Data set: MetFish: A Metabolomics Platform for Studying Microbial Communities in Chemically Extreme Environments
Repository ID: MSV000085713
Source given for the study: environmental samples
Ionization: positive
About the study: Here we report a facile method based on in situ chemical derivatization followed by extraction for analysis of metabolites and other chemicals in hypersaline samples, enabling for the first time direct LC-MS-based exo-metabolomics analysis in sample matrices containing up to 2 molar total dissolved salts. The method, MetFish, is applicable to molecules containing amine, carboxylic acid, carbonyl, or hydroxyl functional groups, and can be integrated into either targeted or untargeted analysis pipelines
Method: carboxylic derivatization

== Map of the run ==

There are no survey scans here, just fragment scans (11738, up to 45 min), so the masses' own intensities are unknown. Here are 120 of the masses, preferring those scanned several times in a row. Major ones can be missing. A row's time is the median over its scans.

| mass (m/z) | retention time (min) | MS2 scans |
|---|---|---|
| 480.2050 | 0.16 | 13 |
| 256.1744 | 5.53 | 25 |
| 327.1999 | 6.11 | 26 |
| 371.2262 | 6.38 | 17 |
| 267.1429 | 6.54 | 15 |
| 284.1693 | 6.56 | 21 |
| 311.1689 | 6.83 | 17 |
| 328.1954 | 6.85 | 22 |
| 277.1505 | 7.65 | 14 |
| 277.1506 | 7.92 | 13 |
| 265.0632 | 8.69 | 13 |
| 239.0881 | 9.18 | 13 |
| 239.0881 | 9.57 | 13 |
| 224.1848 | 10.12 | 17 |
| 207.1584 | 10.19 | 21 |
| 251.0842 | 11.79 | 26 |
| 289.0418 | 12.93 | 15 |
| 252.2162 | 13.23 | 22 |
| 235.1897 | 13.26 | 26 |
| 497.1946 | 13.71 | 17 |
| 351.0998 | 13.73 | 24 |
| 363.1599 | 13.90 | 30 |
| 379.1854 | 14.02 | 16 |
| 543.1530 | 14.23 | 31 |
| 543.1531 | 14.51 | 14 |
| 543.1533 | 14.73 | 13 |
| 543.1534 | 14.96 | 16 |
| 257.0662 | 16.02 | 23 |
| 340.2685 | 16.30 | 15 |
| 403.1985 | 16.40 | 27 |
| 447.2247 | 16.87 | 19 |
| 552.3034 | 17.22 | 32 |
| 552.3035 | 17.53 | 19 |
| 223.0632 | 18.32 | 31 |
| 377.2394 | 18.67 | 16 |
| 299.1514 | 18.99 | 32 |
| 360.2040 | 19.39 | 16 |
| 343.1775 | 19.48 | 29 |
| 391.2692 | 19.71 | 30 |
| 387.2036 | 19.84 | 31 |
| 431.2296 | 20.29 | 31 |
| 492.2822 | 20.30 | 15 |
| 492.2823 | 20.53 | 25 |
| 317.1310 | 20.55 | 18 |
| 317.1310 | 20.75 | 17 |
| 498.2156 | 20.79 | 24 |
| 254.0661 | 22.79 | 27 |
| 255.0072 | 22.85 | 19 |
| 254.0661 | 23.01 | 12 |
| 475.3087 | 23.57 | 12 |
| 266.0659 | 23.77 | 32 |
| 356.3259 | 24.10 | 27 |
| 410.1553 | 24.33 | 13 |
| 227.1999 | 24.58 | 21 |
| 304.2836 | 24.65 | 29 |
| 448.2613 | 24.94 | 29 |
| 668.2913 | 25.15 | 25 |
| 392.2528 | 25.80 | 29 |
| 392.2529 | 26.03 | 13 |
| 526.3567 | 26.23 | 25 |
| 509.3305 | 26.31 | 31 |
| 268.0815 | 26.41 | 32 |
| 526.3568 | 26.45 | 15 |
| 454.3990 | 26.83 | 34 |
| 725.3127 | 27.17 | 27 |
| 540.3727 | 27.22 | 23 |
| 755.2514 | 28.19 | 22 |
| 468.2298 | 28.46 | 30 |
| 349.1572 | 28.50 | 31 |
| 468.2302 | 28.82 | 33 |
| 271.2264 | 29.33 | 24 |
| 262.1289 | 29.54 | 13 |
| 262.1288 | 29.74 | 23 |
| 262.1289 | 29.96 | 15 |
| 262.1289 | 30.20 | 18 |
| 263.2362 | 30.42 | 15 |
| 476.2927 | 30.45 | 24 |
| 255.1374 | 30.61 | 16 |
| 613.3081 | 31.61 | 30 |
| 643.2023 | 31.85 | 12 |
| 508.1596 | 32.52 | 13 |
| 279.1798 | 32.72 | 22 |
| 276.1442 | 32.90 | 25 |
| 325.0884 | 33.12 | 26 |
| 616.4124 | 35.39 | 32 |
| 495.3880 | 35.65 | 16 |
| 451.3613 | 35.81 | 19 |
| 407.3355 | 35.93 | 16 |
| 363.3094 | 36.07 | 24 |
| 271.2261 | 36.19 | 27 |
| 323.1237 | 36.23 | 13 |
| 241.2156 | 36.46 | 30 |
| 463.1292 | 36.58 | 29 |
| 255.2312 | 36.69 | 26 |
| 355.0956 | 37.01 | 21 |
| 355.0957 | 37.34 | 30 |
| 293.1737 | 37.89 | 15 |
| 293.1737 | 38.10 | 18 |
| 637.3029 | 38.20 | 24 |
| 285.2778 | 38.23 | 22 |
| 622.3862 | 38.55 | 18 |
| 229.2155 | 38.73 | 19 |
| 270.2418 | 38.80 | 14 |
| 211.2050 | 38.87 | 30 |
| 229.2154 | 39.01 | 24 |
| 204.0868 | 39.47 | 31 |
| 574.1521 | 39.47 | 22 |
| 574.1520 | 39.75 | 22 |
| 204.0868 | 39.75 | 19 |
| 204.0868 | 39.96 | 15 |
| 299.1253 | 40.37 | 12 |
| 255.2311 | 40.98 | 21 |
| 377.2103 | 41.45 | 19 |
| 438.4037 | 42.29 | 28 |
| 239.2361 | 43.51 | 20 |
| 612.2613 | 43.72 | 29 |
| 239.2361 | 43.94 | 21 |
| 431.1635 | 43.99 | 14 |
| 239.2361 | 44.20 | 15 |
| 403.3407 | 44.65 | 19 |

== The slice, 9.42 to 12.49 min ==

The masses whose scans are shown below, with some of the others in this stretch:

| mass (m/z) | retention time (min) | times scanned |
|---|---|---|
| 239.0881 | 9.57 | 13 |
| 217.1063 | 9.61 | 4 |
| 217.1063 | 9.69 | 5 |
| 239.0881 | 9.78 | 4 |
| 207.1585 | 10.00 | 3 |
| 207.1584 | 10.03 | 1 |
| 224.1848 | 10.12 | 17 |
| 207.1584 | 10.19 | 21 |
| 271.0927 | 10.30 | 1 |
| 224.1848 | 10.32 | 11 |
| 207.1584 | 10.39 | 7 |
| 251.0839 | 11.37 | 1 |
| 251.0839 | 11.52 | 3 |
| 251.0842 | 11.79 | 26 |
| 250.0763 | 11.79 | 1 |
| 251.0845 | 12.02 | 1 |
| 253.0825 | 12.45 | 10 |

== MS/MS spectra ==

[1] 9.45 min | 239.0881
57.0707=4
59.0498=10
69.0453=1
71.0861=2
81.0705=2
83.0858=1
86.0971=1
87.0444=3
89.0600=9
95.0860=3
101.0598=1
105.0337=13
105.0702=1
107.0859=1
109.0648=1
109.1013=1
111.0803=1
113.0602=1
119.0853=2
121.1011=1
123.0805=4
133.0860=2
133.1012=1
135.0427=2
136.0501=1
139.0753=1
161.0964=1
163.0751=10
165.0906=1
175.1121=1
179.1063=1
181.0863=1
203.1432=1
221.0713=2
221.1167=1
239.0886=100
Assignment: Tentatively Lactone G (AA-DEG), O=C1CCCCC(=O)OCCOCCO1 (C10H16O5, [M+Na]+). Another ion of the same compound would help confirm this.
Peaks:
  m/z 57.0707 C4H9+
  m/z 59.0498 C3H7O+
  m/z 71.0861 C5H11+
  m/z 81.0705 C6H9+
  m/z 83.0858 C6H11+
  m/z 87.0444 C4H7O2+
  m/z 89.0600 C4H9O2+
  m/z 95.0860 C7H11+
  m/z 101.0598 C5H9O2+
  m/z 105.0337 C7H5O+
  m/z 105.0702 C8H9+
  m/z 107.0859 C8H11+
  m/z 109.0648 C7H9O+
  m/z 109.1013 C8H13+
  m/z 111.0803 C7H11O+
  m/z 113.0602 C6H9O2+
  m/z 119.0853 C9H11+
  m/z 121.1011 C9H13+
  m/z 123.0805 C8H11O+
  m/z 133.0860 C6H13O3+
  m/z 135.0427 C6H8NaO2+
  m/z 139.0753 C8H11O2+
  m/z 163.0751 C10H11O2+
  m/z 165.0906 C10H13O2+
  m/z 181.0863 C10H13O3+
  m/z 239.0886 C10H16NaO5+ (precursor)

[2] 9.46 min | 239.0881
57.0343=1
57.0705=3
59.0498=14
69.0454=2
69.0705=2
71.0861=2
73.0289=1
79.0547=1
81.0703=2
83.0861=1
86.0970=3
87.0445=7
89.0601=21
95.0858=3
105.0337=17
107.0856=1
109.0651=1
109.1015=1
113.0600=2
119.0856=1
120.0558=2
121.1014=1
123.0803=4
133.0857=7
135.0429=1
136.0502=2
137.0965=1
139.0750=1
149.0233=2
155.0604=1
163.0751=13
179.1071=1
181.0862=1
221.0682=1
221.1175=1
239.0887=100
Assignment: Small ions: 123.0803 C8H11O+, 113.0600 C6H9O2+, 95.0858 C7H11+, 89.0601 C4H9O2+, 87.0445 C4H7O2+, 81.0703 C6H9+, 71.0861 C5H11+, 69.0705 C5H9+, 69.0454 C3H5N2+, 59.0498 C3H7O+, 57.0705 C4H9+. Formula candidates: C8H11N6O3+ 0.17. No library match.

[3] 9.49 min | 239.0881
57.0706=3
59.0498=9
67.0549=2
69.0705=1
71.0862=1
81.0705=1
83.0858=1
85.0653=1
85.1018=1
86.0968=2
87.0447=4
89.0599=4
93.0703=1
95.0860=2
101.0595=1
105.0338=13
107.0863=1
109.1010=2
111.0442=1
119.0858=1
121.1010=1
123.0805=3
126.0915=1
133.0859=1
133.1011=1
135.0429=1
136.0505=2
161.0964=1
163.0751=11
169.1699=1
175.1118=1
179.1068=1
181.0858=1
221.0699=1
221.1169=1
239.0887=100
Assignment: Small ions: 136.0505 C6H6N3O+, 133.0859 C6H13O3+, 123.0805 C8H11O+, 111.0442 C6H7O2+, 109.1010 C8H13+, 107.0863 C8H11+, 95.0860 C7H11+, 93.0703 C7H9+, 89.0599 C4H9O2+, 87.0447 C4H7O2+, 85.1018 C6H13+, 85.0653 C5H9O+, 81.0705 C6H9+, 71.0862 C5H11+, 69.0705 C5H9+, 67.0549 C5H7+, 59.0498 C3H7O+. Formula: undetermined. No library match.

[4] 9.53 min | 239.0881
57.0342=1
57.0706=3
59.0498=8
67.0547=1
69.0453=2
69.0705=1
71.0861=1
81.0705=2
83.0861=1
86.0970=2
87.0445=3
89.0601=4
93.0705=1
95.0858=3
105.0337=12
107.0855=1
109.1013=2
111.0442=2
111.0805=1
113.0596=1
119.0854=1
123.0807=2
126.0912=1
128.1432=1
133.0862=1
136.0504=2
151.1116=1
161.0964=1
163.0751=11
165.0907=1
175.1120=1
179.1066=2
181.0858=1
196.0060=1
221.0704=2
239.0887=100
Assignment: Small ions: 136.0504 C6H6N3O+, 133.0862 C6H13O3+, 123.0807 C8H11O+, 113.0596 C6H9O2+, 111.0442 C6H7O2+, 109.1013 C8H13+, 107.0855 C8H11+, 95.0858 C7H11+, 89.0601 C4H9O2+, 87.0445 C4H7O2+, 83.0861 C6H11+, 81.0705 C6H9+, 71.0861 C5H11+, 69.0705 C5H9+, 69.0453 C3H5N2+, 59.0498 C3H7O+, 57.0706 C4H9+, 57.0342 C3H5O+. Formula: undetermined. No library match.

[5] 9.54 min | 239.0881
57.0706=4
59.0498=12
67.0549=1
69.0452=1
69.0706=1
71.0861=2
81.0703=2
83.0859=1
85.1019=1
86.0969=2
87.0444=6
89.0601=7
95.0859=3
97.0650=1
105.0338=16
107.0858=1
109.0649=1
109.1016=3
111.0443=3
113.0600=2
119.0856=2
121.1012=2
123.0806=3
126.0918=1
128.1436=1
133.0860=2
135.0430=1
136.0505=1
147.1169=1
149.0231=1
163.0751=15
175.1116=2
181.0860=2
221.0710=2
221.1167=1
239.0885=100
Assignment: Small ions: 136.0505 C6H6N3O+, 133.0860 C6H13O3+, 123.0806 C8H11O+, 113.0600 C6H9O2+, 111.0443 C6H7O2+, 109.1016 C8H13+, 109.0649 C7H9O+, 107.0858 C8H11+, 97.0650 C6H9O+, 95.0859 C7H11+, 89.0601 C4H9O2+, 87.0444 C4H7O2+, 85.1019 C6H13+, 83.0859 C6H11+, 81.0703 C6H9+, 71.0861 C5H11+, 69.0706 C5H9+, 69.0452 C3H5N2+, 67.0549 C5H7+, 59.0498 C3H7O+. Formula: undetermined. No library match.

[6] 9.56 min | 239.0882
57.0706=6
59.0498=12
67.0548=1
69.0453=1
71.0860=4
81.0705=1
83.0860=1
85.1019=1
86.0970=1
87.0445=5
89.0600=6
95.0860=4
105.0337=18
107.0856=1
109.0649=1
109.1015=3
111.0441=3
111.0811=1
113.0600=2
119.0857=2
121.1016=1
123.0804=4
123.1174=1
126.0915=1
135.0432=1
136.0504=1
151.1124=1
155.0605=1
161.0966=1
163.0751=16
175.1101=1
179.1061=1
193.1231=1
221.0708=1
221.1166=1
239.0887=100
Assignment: Tentatively Lactone G (AA-DEG), O=C1CCCCC(=O)OCCOCCO1 (C10H16O5, [M+Na]+). Another ion of the same compound would help confirm this.
Peaks:
  m/z 57.0706 C4H9+
  m/z 59.0498 C3H7O+
  m/z 67.0548 C5H7+
  m/z 71.0860 C5H11+
  m/z 81.0705 C6H9+
  m/z 83.0860 C6H11+
  m/z 85.1019 C6H13+
  m/z 87.0445 C4H7O2+
  m/z 89.0600 C4H9O2+
  m/z 95.0860 C7H11+
  m/z 105.0337 C7H5O+
  m/z 107.0856 C8H11+
  m/z 109.0649 C7H9O+
  m/z 109.1015 C8H13+
  m/z 111.0441 C6H7O2+
  m/z 111.0811 C7H11O+
  m/z 113.0600 C6H9O2+
  m/z 119.0857 C9H11+
  m/z 121.1016 C9H13+
  m/z 123.0804 C8H11O+
  m/z 163.0751 C10H11O2+
  m/z 239.0887 C10H16NaO5+ (precursor)

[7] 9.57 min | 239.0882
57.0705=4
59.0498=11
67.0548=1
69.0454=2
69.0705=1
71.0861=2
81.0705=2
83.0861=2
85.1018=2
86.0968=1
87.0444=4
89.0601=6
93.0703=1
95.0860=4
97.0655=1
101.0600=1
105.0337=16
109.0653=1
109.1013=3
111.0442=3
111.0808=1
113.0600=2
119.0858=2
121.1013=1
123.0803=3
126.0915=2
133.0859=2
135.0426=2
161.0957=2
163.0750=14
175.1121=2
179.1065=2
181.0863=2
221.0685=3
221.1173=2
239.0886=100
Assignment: Tentatively Lactone G (AA-DEG), O=C1CCCCC(=O)OCCOCCO1 (C10H16O5, [M+Na]+). Another ion of the same compound would help confirm this.
Peaks:
  m/z 57.0705 C4H9+
  m/z 59.0498 C3H7O+
  m/z 67.0548 C5H7+
  m/z 69.0705 C5H9+
  m/z 71.0861 C5H11+
  m/z 81.0705 C6H9+
  m/z 83.0861 C6H11+
  m/z 85.1018 C6H13+
  m/z 87.0444 C4H7O2+
  m/z 89.0601 C4H9O2+
  m/z 93.0703 C7H9+
  m/z 95.0860 C7H11+
  m/z 97.0655 C6H9O+
  m/z 101.0600 C5H9O2+
  m/z 105.0337 C7H5O+
  m/z 109.0653 C7H9O+
  m/z 109.1013 C8H13+
  m/z 111.0442 C6H7O2+
  m/z 111.0808 C7H11O+
  m/z 113.0600 C6H9O2+
  m/z 119.0858 C9H11+
  m/z 121.1013 C9H13+
  m/z 123.0803 C8H11O+
  m/z 133.0859 C6H13O3+
  m/z 135.0426 C6H8NaO2+
  m/z 163.0750 C10H11O2+
  m/z 181.0863 C10H13O3+
  m/z 239.0886 C10H16NaO5+ (precursor)

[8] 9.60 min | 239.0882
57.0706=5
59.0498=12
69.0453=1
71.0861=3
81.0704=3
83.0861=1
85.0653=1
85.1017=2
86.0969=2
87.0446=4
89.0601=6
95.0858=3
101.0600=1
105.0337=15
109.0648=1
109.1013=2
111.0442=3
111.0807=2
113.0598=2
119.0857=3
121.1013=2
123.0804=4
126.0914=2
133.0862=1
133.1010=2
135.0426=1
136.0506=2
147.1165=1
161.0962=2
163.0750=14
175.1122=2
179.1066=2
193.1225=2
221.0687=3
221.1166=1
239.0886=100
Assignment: Small ions: 133.0862 C6H13O3+, 123.0804 C8H11O+, 113.0598 C6H9O2+, 111.0807 C7H11O+, 111.0442 C6H7O2+, 109.1013 C8H13+, 109.0648 C7H9O+, 101.0600 C5H9O2+, 95.0858 C7H11+, 89.0601 C4H9O2+, 87.0446 C4H7O2+, 85.1017 C6H13+, 85.0653 C5H9O+, 83.0861 C6H11+, 81.0704 C6H9+, 71.0861 C5H11+, 69.0453 C3H5N2+, 59.0498 C3H7O+. Formula: undetermined. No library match.

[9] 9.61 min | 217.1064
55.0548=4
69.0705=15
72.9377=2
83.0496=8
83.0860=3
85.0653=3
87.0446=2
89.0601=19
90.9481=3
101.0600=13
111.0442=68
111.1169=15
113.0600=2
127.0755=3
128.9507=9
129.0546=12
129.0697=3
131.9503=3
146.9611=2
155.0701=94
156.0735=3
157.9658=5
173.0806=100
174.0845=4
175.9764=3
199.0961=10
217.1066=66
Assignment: Tentatively Lactone G (AA-DEG), O=C1CCCCC(=O)OCCOCCO1 (C10H16O5, [M+H]+).
Possible structures for C10H16O5 [M+H]+ (probability):
  61% Lactone G (AA-DEG), O=C1CCCCC(=O)OCCOCCO1
  39% other
Peaks:
  m/z 69.0705 C5H9+
  m/z 83.0496 C5H7O+
  m/z 89.0601 C4H9O2+
  m/z 101.0600 C5H9O2+
  m/z 111.0442 C6H7O2+
  m/z 111.1169 C8H15+
  m/z 129.0546 C6H9O3+ (C4H8O2 lost)
  m/z 155.0701 C8H11O3+ (C2H6O2 lost)
  m/z 173.0806 C8H13O4+ (C2H4O lost)
  m/z 199.0961 C10H15O4+ (H2O lost)
  m/z 217.1066 C10H17O5+ (precursor)

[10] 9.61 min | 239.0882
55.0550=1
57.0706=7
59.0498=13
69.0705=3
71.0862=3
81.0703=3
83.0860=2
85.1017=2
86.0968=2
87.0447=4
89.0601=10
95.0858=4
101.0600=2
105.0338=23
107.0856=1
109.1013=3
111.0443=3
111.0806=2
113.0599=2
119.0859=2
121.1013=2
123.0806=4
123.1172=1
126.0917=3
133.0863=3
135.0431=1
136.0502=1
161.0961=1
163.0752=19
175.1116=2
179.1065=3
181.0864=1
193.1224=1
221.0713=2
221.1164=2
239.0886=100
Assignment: Tentatively Lactone G (AA-DEG), O=C1CCCCC(=O)OCCOCCO1 (C10H16O5, [M+Na]+). Another ion of the same compound would help confirm this.
Peaks:
  m/z 57.0706 C4H9+
  m/z 59.0498 C3H7O+
  m/z 69.0705 C5H9+
  m/z 71.0862 C5H11+
  m/z 81.0703 C6H9+
  m/z 83.0860 C6H11+
  m/z 85.1017 C6H13+
  m/z 87.0447 C4H7O2+
  m/z 89.0601 C4H9O2+
  m/z 95.0858 C7H11+
  m/z 101.0600 C5H9O2+
  m/z 105.0338 C7H5O+
  m/z 107.0856 C8H11+
  m/z 109.1013 C8H13+
  m/z 111.0443 C6H7O2+
  m/z 111.0806 C7H11O+
  m/z 113.0599 C6H9O2+
  m/z 119.0859 C9H11+
  m/z 121.1013 C9H13+
  m/z 123.0806 C8H11O+
  m/z 133.0863 C6H13O3+
  m/z 163.0752 C10H11O2+
  m/z 181.0864 C10H13O3+
  m/z 239.0886 C10H16NaO5+ (precursor)

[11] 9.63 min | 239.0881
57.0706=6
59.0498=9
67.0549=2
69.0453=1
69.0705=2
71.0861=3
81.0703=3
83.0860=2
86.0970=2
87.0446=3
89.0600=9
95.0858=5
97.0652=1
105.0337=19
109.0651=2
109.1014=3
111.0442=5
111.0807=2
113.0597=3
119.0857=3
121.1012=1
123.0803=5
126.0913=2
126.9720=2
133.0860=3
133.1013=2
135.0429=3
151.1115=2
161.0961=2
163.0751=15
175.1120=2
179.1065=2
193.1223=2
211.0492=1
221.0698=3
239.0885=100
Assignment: Tentatively Lactone G (AA-DEG), O=C1CCCCC(=O)OCCOCCO1 (C10H16O5, [M+Na]+). Another ion of the same compound would help confirm this.
Peaks:
  m/z 57.0706 C4H9+
  m/z 59.0498 C3H7O+
  m/z 67.0549 C5H7+
  m/z 69.0705 C5H9+
  m/z 71.0861 C5H11+
  m/z 81.0703 C6H9+
  m/z 83.0860 C6H11+
  m/z 87.0446 C4H7O2+
  m/z 89.0600 C4H9O2+
  m/z 95.0858 C7H11+
  m/z 97.0652 C6H9O+
  m/z 105.0337 C7H5O+
  m/z 109.0651 C7H9O+
  m/z 109.1014 C8H13+
  m/z 111.0442 C6H7O2+
  m/z 111.0807 C7H11O+
  m/z 113.0597 C6H9O2+
  m/z 119.0857 C9H11+
  m/z 121.1012 C9H13+
  m/z 123.0803 C8H11O+
  m/z 133.0860 C6H13O3+
  m/z 135.0429 C6H8NaO2+
  m/z 163.0751 C10H11O2+
  m/z 239.0885 C10H16NaO5+ (precursor)

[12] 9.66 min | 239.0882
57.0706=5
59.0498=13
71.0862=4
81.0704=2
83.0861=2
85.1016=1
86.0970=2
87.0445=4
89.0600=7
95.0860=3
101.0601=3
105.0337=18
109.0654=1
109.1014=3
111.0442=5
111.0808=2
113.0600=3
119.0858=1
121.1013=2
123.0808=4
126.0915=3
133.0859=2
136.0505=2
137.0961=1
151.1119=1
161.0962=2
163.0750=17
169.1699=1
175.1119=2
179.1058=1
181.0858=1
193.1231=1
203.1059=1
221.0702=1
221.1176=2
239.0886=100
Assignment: Small ions: 137.0961 C9H13O+, 136.0505 C6H6N3O+, 133.0859 C6H13O3+, 123.0808 C8H11O+, 113.0600 C6H9O2+, 111.0808 C7H11O+, 111.0442 C6H7O2+, 109.1014 C8H13+, 109.0654 C7H9O+, 101.0601 C5H9O2+, 95.0860 C7H11+, 89.0600 C4H9O2+, 87.0445 C4H7O2+, 85.1016 C6H13+, 83.0861 C6H11+, 81.0704 C6H9+, 71.0862 C5H11+, 59.0498 C3H7O+. Formula: undetermined. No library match.

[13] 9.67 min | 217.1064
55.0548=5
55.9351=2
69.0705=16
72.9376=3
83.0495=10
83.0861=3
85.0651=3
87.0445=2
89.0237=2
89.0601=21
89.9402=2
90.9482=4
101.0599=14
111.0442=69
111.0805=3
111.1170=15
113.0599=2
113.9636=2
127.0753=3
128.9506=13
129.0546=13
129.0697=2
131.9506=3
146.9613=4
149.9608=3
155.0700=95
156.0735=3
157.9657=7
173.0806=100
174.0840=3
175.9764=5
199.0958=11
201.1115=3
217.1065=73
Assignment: Tentatively Lactone G (AA-DEG), O=C1CCCCC(=O)OCCOCCO1 (C10H16O5, [M+H]+).
Possible structures for C10H16O5 [M+H]+ (probability):
  61% Lactone G (AA-DEG), O=C1CCCCC(=O)OCCOCCO1
  39% other
Peaks:
  m/z 55.0548 C4H7+
  m/z 69.0705 C5H9+
  m/z 83.0495 C5H7O+
  m/z 89.0601 C4H9O2+
  m/z 101.0599 C5H9O2+
  m/z 111.0442 C6H7O2+
  m/z 111.1170 C8H15+
  m/z 129.0546 C6H9O3+ (C4H8O2 lost)
  m/z 155.0700 C8H11O3+ (C2H6O2 lost)
  m/z 173.0806 C8H13O4+ (C2H4O lost)
  m/z 217.1065 C10H17O5+ (precursor)

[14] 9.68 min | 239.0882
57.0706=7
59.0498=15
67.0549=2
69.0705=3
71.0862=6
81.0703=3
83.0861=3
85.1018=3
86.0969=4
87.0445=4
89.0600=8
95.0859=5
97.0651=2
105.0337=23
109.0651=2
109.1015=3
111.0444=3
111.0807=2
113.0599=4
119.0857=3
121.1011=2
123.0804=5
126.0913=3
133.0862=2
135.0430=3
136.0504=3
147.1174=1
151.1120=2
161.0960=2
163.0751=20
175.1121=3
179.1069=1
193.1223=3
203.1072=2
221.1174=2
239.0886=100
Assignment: Small ions: 136.0504 C6H6N3O+, 133.0862 C6H13O3+, 123.0804 C8H11O+, 113.0599 C6H9O2+, 111.0807 C7H11O+, 111.0444 C6H7O2+, 109.1015 C8H13+, 109.0651 C7H9O+, 97.0651 C6H9O+, 95.0859 C7H11+, 89.0600 C4H9O2+, 87.0445 C4H7O2+, 85.1018 C6H13+, 83.0861 C6H11+, 81.0703 C6H9+, 71.0862 C5H11+, 69.0705 C5H9+, 67.0549 C5H7+, 59.0498 C3H7O+. Formula: undetermined. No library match.

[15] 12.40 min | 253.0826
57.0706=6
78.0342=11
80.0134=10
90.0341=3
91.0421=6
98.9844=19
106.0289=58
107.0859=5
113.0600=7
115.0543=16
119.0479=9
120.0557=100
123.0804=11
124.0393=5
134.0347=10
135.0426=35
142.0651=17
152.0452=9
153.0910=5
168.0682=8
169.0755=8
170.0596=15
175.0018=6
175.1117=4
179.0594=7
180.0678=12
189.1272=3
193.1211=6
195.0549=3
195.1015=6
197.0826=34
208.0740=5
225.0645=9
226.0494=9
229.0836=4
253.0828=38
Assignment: Ion C12H9N6O+, likely [M+H]+ of C12H8N6O; structure open. Class: Benzotriazoles.
Possible structures for C12H8N6O [M+H]+ (probability):
  18% 1-(benzotriazol-1-yloxy)benzotriazole, c1ccc2c(c1)nnn2On1nnc2ccccc21
  5% 5-(2H-benzotriazol-5-yloxy)-2H-benzotriazole, c1cc2n[nH]nc2cc1Oc1ccc2n[nH]nc2c1
  77% other
Peaks:
  m/z 78.0342 C5H4N+
  m/z 80.0134 C4H2NO+
  m/z 106.0289 C6H4NO+
  m/z 120.0557 C6H6N3+
  m/z 134.0347 C6H4N3O+
  m/z 197.0826 C11H9N4+ (CN2O lost)
  m/z 253.0828 C12H9N6O+ (precursor)

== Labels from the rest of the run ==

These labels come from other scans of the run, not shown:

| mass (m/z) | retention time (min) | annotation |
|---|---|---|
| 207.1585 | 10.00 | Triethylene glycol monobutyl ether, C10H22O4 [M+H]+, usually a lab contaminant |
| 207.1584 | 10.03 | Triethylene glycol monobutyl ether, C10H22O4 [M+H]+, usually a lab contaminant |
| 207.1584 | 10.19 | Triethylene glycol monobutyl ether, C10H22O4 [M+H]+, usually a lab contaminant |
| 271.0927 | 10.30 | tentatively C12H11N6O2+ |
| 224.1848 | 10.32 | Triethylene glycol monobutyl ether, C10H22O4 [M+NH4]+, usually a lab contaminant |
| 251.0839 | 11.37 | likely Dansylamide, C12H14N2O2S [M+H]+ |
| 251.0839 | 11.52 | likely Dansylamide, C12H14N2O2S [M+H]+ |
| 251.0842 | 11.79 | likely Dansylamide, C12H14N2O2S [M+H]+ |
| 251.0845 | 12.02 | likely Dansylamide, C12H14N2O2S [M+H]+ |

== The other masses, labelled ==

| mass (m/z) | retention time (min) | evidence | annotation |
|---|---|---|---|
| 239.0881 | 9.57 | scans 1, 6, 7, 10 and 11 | tentatively Lactone G (AA-DEG), C10H16O5 [M+Na]+, usually a lab contaminant |
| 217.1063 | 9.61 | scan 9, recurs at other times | tentatively Lactone G (AA-DEG), C10H16O5 [M+H]+, usually a lab contaminant (perhaps background, or a peak's tail) |
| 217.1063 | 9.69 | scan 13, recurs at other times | tentatively Lactone G (AA-DEG), C10H16O5 [M+H]+, usually a lab contaminant (perhaps background, or a peak's tail) |
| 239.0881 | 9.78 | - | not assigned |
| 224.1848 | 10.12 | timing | probably [M+NH4]+ of the molecule that gives 207.1584 (Triethylene glycol monobutyl ether), usually a lab contaminant |
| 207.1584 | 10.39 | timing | probably [M+H]+ of the molecule that gives 224.1848 (Triethylene glycol monobutyl ether), usually a lab contaminant |
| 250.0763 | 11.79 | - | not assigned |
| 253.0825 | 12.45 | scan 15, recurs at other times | probably C12H8N6O [M+H]+ (perhaps background, or a peak's tail) |

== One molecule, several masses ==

- At 10.19 min, 2 masses probably come from one molecule, Triethylene glycol monobutyl ether (C10H22O4), usually a lab contaminant: 207.1584 [M+H]+ and 224.1848 [M+NH4]+.
- At 10.32 min, 2 masses probably come from one molecule, Triethylene glycol monobutyl ether (C10H22O4), usually a lab contaminant: 224.1848 [M+NH4]+ and 207.1584 [M+H]+.